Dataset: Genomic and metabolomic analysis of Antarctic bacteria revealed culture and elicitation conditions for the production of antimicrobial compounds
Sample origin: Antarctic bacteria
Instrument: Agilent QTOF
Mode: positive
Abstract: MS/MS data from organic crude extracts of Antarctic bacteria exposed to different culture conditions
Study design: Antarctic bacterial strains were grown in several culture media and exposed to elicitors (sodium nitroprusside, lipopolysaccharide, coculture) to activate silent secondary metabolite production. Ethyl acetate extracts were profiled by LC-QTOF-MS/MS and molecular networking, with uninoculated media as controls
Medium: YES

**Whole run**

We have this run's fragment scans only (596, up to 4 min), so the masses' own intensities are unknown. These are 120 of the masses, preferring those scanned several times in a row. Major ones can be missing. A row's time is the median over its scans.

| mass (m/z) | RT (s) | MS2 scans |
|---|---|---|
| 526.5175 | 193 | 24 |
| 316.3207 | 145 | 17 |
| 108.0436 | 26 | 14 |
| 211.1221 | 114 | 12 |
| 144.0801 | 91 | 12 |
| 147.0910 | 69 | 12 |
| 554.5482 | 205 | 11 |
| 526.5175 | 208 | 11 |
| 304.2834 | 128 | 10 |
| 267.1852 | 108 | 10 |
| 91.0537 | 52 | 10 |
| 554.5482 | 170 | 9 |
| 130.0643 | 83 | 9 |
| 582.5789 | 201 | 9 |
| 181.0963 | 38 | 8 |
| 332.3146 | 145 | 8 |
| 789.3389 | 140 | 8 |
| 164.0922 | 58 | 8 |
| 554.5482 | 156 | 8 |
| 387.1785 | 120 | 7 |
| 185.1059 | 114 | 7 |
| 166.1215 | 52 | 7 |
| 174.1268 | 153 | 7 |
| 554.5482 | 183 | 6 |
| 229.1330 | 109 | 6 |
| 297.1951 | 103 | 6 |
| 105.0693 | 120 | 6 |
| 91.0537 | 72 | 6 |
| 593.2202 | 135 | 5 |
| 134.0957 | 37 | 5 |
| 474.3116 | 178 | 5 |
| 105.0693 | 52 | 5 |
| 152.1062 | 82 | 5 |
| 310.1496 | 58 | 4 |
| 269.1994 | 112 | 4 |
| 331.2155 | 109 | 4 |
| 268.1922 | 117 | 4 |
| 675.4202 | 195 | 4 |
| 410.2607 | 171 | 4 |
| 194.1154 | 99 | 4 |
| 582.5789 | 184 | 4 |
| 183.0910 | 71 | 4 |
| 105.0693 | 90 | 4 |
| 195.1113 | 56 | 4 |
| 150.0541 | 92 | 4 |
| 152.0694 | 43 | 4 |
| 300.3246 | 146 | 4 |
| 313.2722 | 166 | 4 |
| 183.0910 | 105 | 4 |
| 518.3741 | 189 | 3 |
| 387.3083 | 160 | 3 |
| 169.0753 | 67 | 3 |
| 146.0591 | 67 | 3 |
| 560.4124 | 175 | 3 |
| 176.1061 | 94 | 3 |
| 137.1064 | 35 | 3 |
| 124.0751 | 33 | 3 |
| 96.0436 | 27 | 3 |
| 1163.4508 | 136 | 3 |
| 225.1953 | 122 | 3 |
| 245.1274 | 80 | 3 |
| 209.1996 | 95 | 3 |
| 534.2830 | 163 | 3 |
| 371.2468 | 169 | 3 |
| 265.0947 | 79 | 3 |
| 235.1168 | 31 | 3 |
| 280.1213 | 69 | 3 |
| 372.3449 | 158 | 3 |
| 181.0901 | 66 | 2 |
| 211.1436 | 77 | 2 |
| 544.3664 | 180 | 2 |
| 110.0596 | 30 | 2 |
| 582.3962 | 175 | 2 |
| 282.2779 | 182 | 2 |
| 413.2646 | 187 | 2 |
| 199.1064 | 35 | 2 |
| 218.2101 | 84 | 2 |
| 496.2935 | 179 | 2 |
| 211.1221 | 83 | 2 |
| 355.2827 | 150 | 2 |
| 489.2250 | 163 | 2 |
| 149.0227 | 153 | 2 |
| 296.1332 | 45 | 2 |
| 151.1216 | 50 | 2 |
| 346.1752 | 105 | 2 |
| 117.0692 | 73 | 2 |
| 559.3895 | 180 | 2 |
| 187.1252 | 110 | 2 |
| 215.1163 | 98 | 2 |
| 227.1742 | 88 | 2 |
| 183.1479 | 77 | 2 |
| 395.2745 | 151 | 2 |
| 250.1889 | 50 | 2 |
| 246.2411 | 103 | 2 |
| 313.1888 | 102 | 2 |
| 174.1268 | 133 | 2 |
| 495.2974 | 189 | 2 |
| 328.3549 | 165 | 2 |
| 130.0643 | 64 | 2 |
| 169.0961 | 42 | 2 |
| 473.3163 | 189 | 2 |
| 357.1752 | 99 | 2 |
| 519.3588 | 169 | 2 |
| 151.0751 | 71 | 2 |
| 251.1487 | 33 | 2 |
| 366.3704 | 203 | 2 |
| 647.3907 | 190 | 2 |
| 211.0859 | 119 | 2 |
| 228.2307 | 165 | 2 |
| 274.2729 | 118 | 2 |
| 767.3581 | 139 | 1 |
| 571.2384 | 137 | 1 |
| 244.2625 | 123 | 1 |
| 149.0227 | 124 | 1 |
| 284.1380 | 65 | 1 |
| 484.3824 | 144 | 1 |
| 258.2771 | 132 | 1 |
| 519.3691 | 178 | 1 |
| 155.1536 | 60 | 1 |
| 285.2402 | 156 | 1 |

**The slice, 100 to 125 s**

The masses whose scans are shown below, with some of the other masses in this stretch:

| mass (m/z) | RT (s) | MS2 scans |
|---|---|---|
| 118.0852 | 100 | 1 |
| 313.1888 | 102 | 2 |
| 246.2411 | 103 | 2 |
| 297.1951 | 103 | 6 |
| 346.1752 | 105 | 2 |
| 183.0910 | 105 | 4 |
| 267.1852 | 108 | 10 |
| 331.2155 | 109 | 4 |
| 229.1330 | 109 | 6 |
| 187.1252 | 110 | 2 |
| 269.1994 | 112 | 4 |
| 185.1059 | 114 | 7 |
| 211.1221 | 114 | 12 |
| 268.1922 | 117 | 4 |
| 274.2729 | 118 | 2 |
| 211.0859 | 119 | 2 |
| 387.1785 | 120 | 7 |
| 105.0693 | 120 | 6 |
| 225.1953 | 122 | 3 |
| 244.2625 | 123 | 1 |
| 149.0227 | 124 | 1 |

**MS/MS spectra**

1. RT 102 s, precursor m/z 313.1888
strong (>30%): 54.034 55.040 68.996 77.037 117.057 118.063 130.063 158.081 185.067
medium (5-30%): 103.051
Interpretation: Tentative composition C19H25N2O2+. A better scan would help confirm this.

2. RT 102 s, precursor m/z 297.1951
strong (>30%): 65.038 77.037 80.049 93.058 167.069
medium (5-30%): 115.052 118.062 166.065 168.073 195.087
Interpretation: Tentative composition C19H25N2O+. A better scan would help confirm this.

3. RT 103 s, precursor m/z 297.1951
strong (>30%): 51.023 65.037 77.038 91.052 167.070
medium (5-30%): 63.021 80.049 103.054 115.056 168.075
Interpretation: Tentative composition C19H25N2O+. A better scan would help confirm this.

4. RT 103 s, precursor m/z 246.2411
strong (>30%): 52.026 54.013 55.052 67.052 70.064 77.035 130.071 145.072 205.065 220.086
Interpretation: Tentative composition C14H32NO2+. A better scan would help confirm this. Some main peaks are unassigned, so the spectrum may be mixed.

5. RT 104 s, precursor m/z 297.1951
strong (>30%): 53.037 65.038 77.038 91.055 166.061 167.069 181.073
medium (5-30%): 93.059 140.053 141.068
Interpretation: Tentative composition C19H25N2O+. A better scan would help confirm this. Some main peaks are unassigned, so the spectrum may be mixed.

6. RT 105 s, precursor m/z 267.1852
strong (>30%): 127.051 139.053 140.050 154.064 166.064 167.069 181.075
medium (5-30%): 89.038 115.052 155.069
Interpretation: Likely calcium adduct ion: CaC14H29NO+. Estimated probability 0.55.

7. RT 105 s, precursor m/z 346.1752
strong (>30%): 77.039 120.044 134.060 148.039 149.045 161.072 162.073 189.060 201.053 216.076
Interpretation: C18H24N3O4+; most likely C18H23N3O4 as [M+H]+. No structure assigned. Estimated probability 0.84.

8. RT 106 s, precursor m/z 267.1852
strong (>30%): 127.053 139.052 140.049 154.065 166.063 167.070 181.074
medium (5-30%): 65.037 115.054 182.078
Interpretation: Likely calcium adduct ion: CaC14H29NO+. Estimated probability 0.55.

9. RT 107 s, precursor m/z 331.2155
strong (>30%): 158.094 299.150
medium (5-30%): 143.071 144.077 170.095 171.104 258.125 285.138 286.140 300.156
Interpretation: Tentatively CN1C(=CC2=[N+](C)c3ccccc3C2(C)C)C(C)(C)c2ccccc21 (C23H27N2, [M]+). Estimated probability 0.59.
Ranked candidates for C23H27N2 [M]+: CN1C(=CC2=[N+](C)c3ccccc3C2(C)C)C(C)(C)c2ccccc21: 0.59; not listed: 0.41

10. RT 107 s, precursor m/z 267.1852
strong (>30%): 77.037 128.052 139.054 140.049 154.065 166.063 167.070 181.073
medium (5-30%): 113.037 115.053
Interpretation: Likely calcium adduct ion: CaC14H29NO+. Estimated probability 0.55.

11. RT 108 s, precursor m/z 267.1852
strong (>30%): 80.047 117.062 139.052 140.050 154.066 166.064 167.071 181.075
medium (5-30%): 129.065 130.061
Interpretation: Likely calcium adduct ion: CaC14H29NO+. Estimated probability 0.55.

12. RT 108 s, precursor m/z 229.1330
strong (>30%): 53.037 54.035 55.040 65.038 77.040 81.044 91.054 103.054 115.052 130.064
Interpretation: C14H17N2O+; most likely C14H16N2O as [M+H]+. No structure assigned. Estimated probability 0.80.
Ranked candidates for C14H16N2O [M+H]+: 1-(3-cyclopropylimidazol-4-yl)-2-phenylethanol, OC(Cc1ccccc1)c1cncn1C1CC1: 0.14; not listed: 0.86

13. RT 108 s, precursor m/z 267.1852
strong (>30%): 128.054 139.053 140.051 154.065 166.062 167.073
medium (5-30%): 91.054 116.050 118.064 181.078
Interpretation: Likely calcium adduct ion: CaC14H29NO+. Estimated probability 0.55.

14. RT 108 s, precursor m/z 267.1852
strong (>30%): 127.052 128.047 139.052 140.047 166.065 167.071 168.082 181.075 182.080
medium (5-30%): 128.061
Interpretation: Tentative composition C18H23N2+. Estimated probability 0.67.
Ranked candidates for C18H22N2 [M+H]+: CC(C)CC(C)N=C1C=CC(=Nc2ccccc2)C=C1: 0.43; 1-N-hexyl-4-N-phenylcyclohexa-2,5-diene-1,4-diimine, CCCCCCN=C1C=CC(=Nc2ccccc2)C=C1: 0.06; not listed: 0.51

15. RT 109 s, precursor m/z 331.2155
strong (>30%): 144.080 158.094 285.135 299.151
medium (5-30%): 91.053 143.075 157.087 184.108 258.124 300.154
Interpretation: Tentatively CN1C(=CC2=[N+](C)c3ccccc3C2(C)C)C(C)(C)c2ccccc21 (C23H27N2, [M]+). Some main peaks are unassigned, so the spectrum may be mixed.

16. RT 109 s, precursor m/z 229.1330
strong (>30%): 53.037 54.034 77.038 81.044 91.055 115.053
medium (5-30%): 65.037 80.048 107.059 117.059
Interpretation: C14H17N2O+; most likely C14H16N2O as [M+H]+. No structure assigned. Estimated probability 0.81.
Ranked candidates for C14H16N2O [M+H]+: 1-(3-cyclopropylimidazol-4-yl)-2-phenylethanol, OC(Cc1ccccc1)c1cncn1C1CC1: 0.14; not listed: 0.86

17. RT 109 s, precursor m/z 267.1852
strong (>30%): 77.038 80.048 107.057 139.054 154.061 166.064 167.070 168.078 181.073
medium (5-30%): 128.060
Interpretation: Likely calcium adduct ion: CaC14H29NO+. Estimated probability 0.55.

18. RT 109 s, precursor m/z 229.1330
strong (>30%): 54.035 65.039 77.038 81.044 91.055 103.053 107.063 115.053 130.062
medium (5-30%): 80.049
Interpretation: C14H17N2O+; most likely C14H16N2O as [M+H]+. No structure assigned. Estimated probability 0.81.
Ranked candidates for C14H16N2O [M+H]+: 1-(3-cyclopropylimidazol-4-yl)-2-phenylethanol, OC(Cc1ccccc1)c1cncn1C1CC1: 0.14; not listed: 0.86

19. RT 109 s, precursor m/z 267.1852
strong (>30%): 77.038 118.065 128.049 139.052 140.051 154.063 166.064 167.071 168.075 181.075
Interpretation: Likely calcium adduct ion: CaC14H29NO+. Estimated probability 0.55.

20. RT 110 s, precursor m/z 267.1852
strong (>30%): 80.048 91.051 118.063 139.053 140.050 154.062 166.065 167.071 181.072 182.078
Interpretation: Likely calcium adduct ion: CaC14H29NO+. Estimated probability 0.55.

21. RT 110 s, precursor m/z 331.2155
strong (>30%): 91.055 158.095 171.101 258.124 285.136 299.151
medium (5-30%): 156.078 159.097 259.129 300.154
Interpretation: Tentative composition C23H27N2+. A better scan would help confirm this. Some main peaks are unassigned, so the spectrum may be mixed.

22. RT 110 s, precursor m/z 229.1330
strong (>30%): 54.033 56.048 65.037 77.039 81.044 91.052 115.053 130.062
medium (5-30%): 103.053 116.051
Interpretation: C14H17N2O+; most likely C14H16N2O as [M+H]+. No structure assigned. Estimated probability 0.78.
Ranked candidates for C14H16N2O [M+H]+: 1-(3-cyclopropylimidazol-4-yl)-2-phenylethanol, OC(Cc1ccccc1)c1cncn1C1CC1: 0.13; not listed: 0.87

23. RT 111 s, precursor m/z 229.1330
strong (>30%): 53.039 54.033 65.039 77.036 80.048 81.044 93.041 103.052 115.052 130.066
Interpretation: C14H17N2O+; most likely C14H16N2O as [M+H]+. No structure assigned. Some main peaks are unassigned, so the spectrum may be mixed.

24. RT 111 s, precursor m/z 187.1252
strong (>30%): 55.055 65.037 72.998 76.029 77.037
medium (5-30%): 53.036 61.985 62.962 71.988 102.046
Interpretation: C9H19N2S+; most likely C9H18N2S as [M+H]+. No structure assigned. A better scan would help confirm this. Estimated probability 0.85.

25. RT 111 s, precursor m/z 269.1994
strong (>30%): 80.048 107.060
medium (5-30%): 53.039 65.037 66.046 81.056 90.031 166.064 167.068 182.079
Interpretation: C18H25N2+; most likely C18H24N2 as [M+H]+. No structure assigned. A better scan would help confirm this. Estimated probability 0.93.
Ranked candidates for C18H24N2 [M+H]+: 6PPD, CC(C)CC(C)Nc1ccc(Nc2ccccc2)cc1: 0.22; 4-N-hexan-2-yl-1-N-phenylbenzene-1,4-diamine, CCCCC(C)Nc1ccc(Nc2ccccc2)cc1: 0.11; not listed: 0.67

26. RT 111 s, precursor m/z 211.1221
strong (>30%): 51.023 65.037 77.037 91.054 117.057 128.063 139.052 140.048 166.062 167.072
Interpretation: C14H15N2+; most likely C14H14N2 as [M+H]+. No structure assigned. Estimated probability 0.88.
Ranked candidates for C14H14N2 [M+H]+: N,N-diphenylaziridin-1-amine, c1ccc(N(c2ccccc2)N2CC2)cc1: 0.07; 2-ethenyl-1,1-diphenylhydrazine, C=CNN(c1ccccc1)c1ccccc1: 0.05; not listed: 0.88

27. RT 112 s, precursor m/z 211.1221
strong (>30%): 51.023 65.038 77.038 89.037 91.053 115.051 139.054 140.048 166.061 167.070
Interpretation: C14H15N2+; most likely C14H14N2 as [M+H]+. No structure assigned. Estimated probability 0.88.
Ranked candidates for C14H14N2 [M+H]+: N,N-diphenylaziridin-1-amine, c1ccc(N(c2ccccc2)N2CC2)cc1: 0.07; 2-ethenyl-1,1-diphenylhydrazine, C=CNN(c1ccccc1)c1ccccc1: 0.05; not listed: 0.88

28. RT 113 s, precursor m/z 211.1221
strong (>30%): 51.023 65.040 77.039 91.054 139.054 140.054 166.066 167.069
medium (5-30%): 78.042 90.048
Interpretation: Mass differences fit C2H7N to 166.066. C14H15N2+; most likely C14H14N2 as [M+H]+. No structure assigned. Estimated probability 0.87.
Ranked candidates for C14H14N2 [M+H]+: N,N-diphenylaziridin-1-amine, c1ccc(N(c2ccccc2)N2CC2)cc1: 0.07; 2-ethenyl-1,1-diphenylhydrazine, C=CNN(c1ccccc1)c1ccccc1: 0.05; not listed: 0.88

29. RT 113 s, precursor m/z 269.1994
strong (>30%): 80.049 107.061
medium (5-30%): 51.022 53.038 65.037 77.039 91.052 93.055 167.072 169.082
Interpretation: [M+H]+ of C18H24N2, probably 6PPD, CC(C)CC(C)Nc1ccc(Nc2ccccc2)cc1. Estimated probability 0.85. Class: Organonitrogen compounds.
Ranked candidates for C18H24N2 [M+H]+: 6PPD, CC(C)CC(C)Nc1ccc(Nc2ccccc2)cc1: 0.85; 4-N-hexan-2-yl-1-N-phenylbenzene-1,4-diamine, CCCCC(C)Nc1ccc(Nc2ccccc2)cc1: 0.04; not listed: 0.11

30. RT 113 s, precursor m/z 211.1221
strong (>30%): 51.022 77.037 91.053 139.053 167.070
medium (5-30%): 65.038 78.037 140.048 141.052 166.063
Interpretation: C14H15N2+; most likely C14H14N2 as [M+H]+. No structure assigned. Estimated probability 0.86.
Ranked candidates for C14H14N2 [M+H]+: N,N-diphenylaziridin-1-amine, c1ccc(N(c2ccccc2)N2CC2)cc1: 0.07; 2-ethenyl-1,1-diphenylhydrazine, C=CNN(c1ccccc1)c1ccccc1: 0.05; not listed: 0.88

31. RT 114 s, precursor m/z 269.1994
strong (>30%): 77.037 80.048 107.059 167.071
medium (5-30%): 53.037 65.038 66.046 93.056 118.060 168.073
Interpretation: C18H25N2+; most likely C18H24N2 as [M+H]+. No structure assigned. A better scan would help confirm this. Estimated probability 0.93.
Ranked candidates for C18H24N2 [M+H]+: 6PPD, CC(C)CC(C)Nc1ccc(Nc2ccccc2)cc1: 0.22; 4-N-hexan-2-yl-1-N-phenylbenzene-1,4-diamine, CCCCC(C)Nc1ccc(Nc2ccccc2)cc1: 0.11; not listed: 0.67

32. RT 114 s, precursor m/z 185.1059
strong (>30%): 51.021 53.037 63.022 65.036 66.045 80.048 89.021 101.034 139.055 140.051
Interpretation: C12H13N2+; most likely C12H12N2 as [M+H]+. No structure assigned. Estimated probability 0.96.

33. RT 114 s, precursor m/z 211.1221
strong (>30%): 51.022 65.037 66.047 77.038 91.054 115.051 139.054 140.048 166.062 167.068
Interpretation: C14H15N2+; most likely C14H14N2 as [M+H]+. No structure assigned. Estimated probability 0.87.
Ranked candidates for C14H14N2 [M+H]+: N,N-diphenylaziridin-1-amine, c1ccc(N(c2ccccc2)N2CC2)cc1: 0.07; 2-ethenyl-1,1-diphenylhydrazine, C=CNN(c1ccccc1)c1ccccc1: 0.05; not listed: 0.88

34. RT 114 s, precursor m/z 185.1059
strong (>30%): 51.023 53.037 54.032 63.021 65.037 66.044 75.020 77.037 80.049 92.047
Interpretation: C12H13N2+; most likely C12H12N2 as [M+H]+. No structure assigned. Estimated probability 0.94.
Ranked candidates for C12H12N2 [M+H]+: N-Phenyl-1,4-benzenediamine, Nc1ccc(Nc2ccccc2)cc1: 0.08; 2-N-phenylbenzene-1,2-diamine, Nc1ccccc1Nc1ccccc1: 0.08; not listed: 0.84

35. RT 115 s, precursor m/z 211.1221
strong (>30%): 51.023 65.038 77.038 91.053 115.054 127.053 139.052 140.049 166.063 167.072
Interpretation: Mass differences fit C2H7N to 166.063. C14H15N2+; most likely C14H14N2 as [M+H]+. No structure assigned. Estimated probability 0.88.
Ranked candidates for C14H14N2 [M+H]+: N,N-diphenylaziridin-1-amine, c1ccc(N(c2ccccc2)N2CC2)cc1: 0.07; 2-ethenyl-1,1-diphenylhydrazine, C=CNN(c1ccccc1)c1ccccc1: 0.05; not listed: 0.88

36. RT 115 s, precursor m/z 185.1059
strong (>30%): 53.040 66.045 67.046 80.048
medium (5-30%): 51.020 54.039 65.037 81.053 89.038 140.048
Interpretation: C12H13N2+; most likely C12H12N2 as [M+H]+. No structure assigned. Estimated probability 0.96.

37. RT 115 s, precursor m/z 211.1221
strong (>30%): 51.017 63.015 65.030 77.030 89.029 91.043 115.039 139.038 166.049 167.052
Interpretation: Tentative composition C14H15N2+. A better scan would help confirm this. Some main peaks are unassigned, so the spectrum may be mixed.

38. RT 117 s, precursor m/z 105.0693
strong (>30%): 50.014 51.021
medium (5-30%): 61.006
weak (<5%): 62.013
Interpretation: The ion is C8H9+. May be an in-source fragment. Estimated probability 1.00.

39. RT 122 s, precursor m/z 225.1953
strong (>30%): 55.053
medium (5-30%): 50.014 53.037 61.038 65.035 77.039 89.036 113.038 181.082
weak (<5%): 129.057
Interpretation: C13H25N2O+; most likely C13H24N2O as [M+H]+. No structure assigned. Estimated probability 0.91.
Ranked candidates for C13H24N2O [M+H]+: Dicyclohexylurea, O=C(NC1CCCCC1)NC1CCCCC1: 0.14; not listed: 0.86

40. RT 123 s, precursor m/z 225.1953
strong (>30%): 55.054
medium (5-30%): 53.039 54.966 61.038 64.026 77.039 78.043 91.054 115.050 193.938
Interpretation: C13H25N2O+; most likely C13H24N2O as [M+H]+. No structure assigned. Estimated probability 0.92.
Ranked candidates for C13H24N2O [M+H]+: Dicyclohexylurea, O=C(NC1CCCCC1)NC1CCCCC1: 0.43; not listed: 0.57

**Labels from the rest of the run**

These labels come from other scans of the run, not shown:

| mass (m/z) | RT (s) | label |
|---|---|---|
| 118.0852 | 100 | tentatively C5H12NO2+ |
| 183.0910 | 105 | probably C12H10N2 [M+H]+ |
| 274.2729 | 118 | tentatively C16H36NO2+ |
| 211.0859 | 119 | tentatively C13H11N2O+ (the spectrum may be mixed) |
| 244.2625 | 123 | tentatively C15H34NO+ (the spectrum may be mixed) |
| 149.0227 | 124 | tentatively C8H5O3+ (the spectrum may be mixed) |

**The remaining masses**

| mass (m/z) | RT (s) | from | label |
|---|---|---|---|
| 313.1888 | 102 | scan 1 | tentatively C19H25N2O2+ |
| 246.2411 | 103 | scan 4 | tentatively C14H32NO2+ (the spectrum may be mixed) |
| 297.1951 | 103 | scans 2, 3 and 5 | tentatively C19H25N2O+ |
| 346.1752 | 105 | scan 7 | probably C18H23N3O4 [M+H]+ |
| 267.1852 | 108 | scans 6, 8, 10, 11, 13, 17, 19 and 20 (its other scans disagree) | probably a calcium adduct ion |
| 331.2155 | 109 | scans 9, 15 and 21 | tentatively CN1C(=CC2=[N+](C)c3ccccc3C2(C)C)C(C)(C)c2ccccc21, C23H27N2 [M]+, usually a lab contaminant |
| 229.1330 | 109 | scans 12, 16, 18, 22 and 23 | probably C14H16N2O [M+H]+ |
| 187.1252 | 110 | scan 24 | probably C9H18N2S [M+H]+ |
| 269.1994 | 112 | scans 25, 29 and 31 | likely 6PPD, C18H24N2 [M+H]+, usually a lab contaminant |
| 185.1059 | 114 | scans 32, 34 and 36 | probably C12H12N2 [M+H]+ |
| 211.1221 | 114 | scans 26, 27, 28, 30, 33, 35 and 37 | probably C14H14N2 [M+H]+ |
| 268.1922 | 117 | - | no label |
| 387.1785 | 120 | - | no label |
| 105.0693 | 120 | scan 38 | C8H9+ |
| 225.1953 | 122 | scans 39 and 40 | probably C13H24N2O [M+H]+ |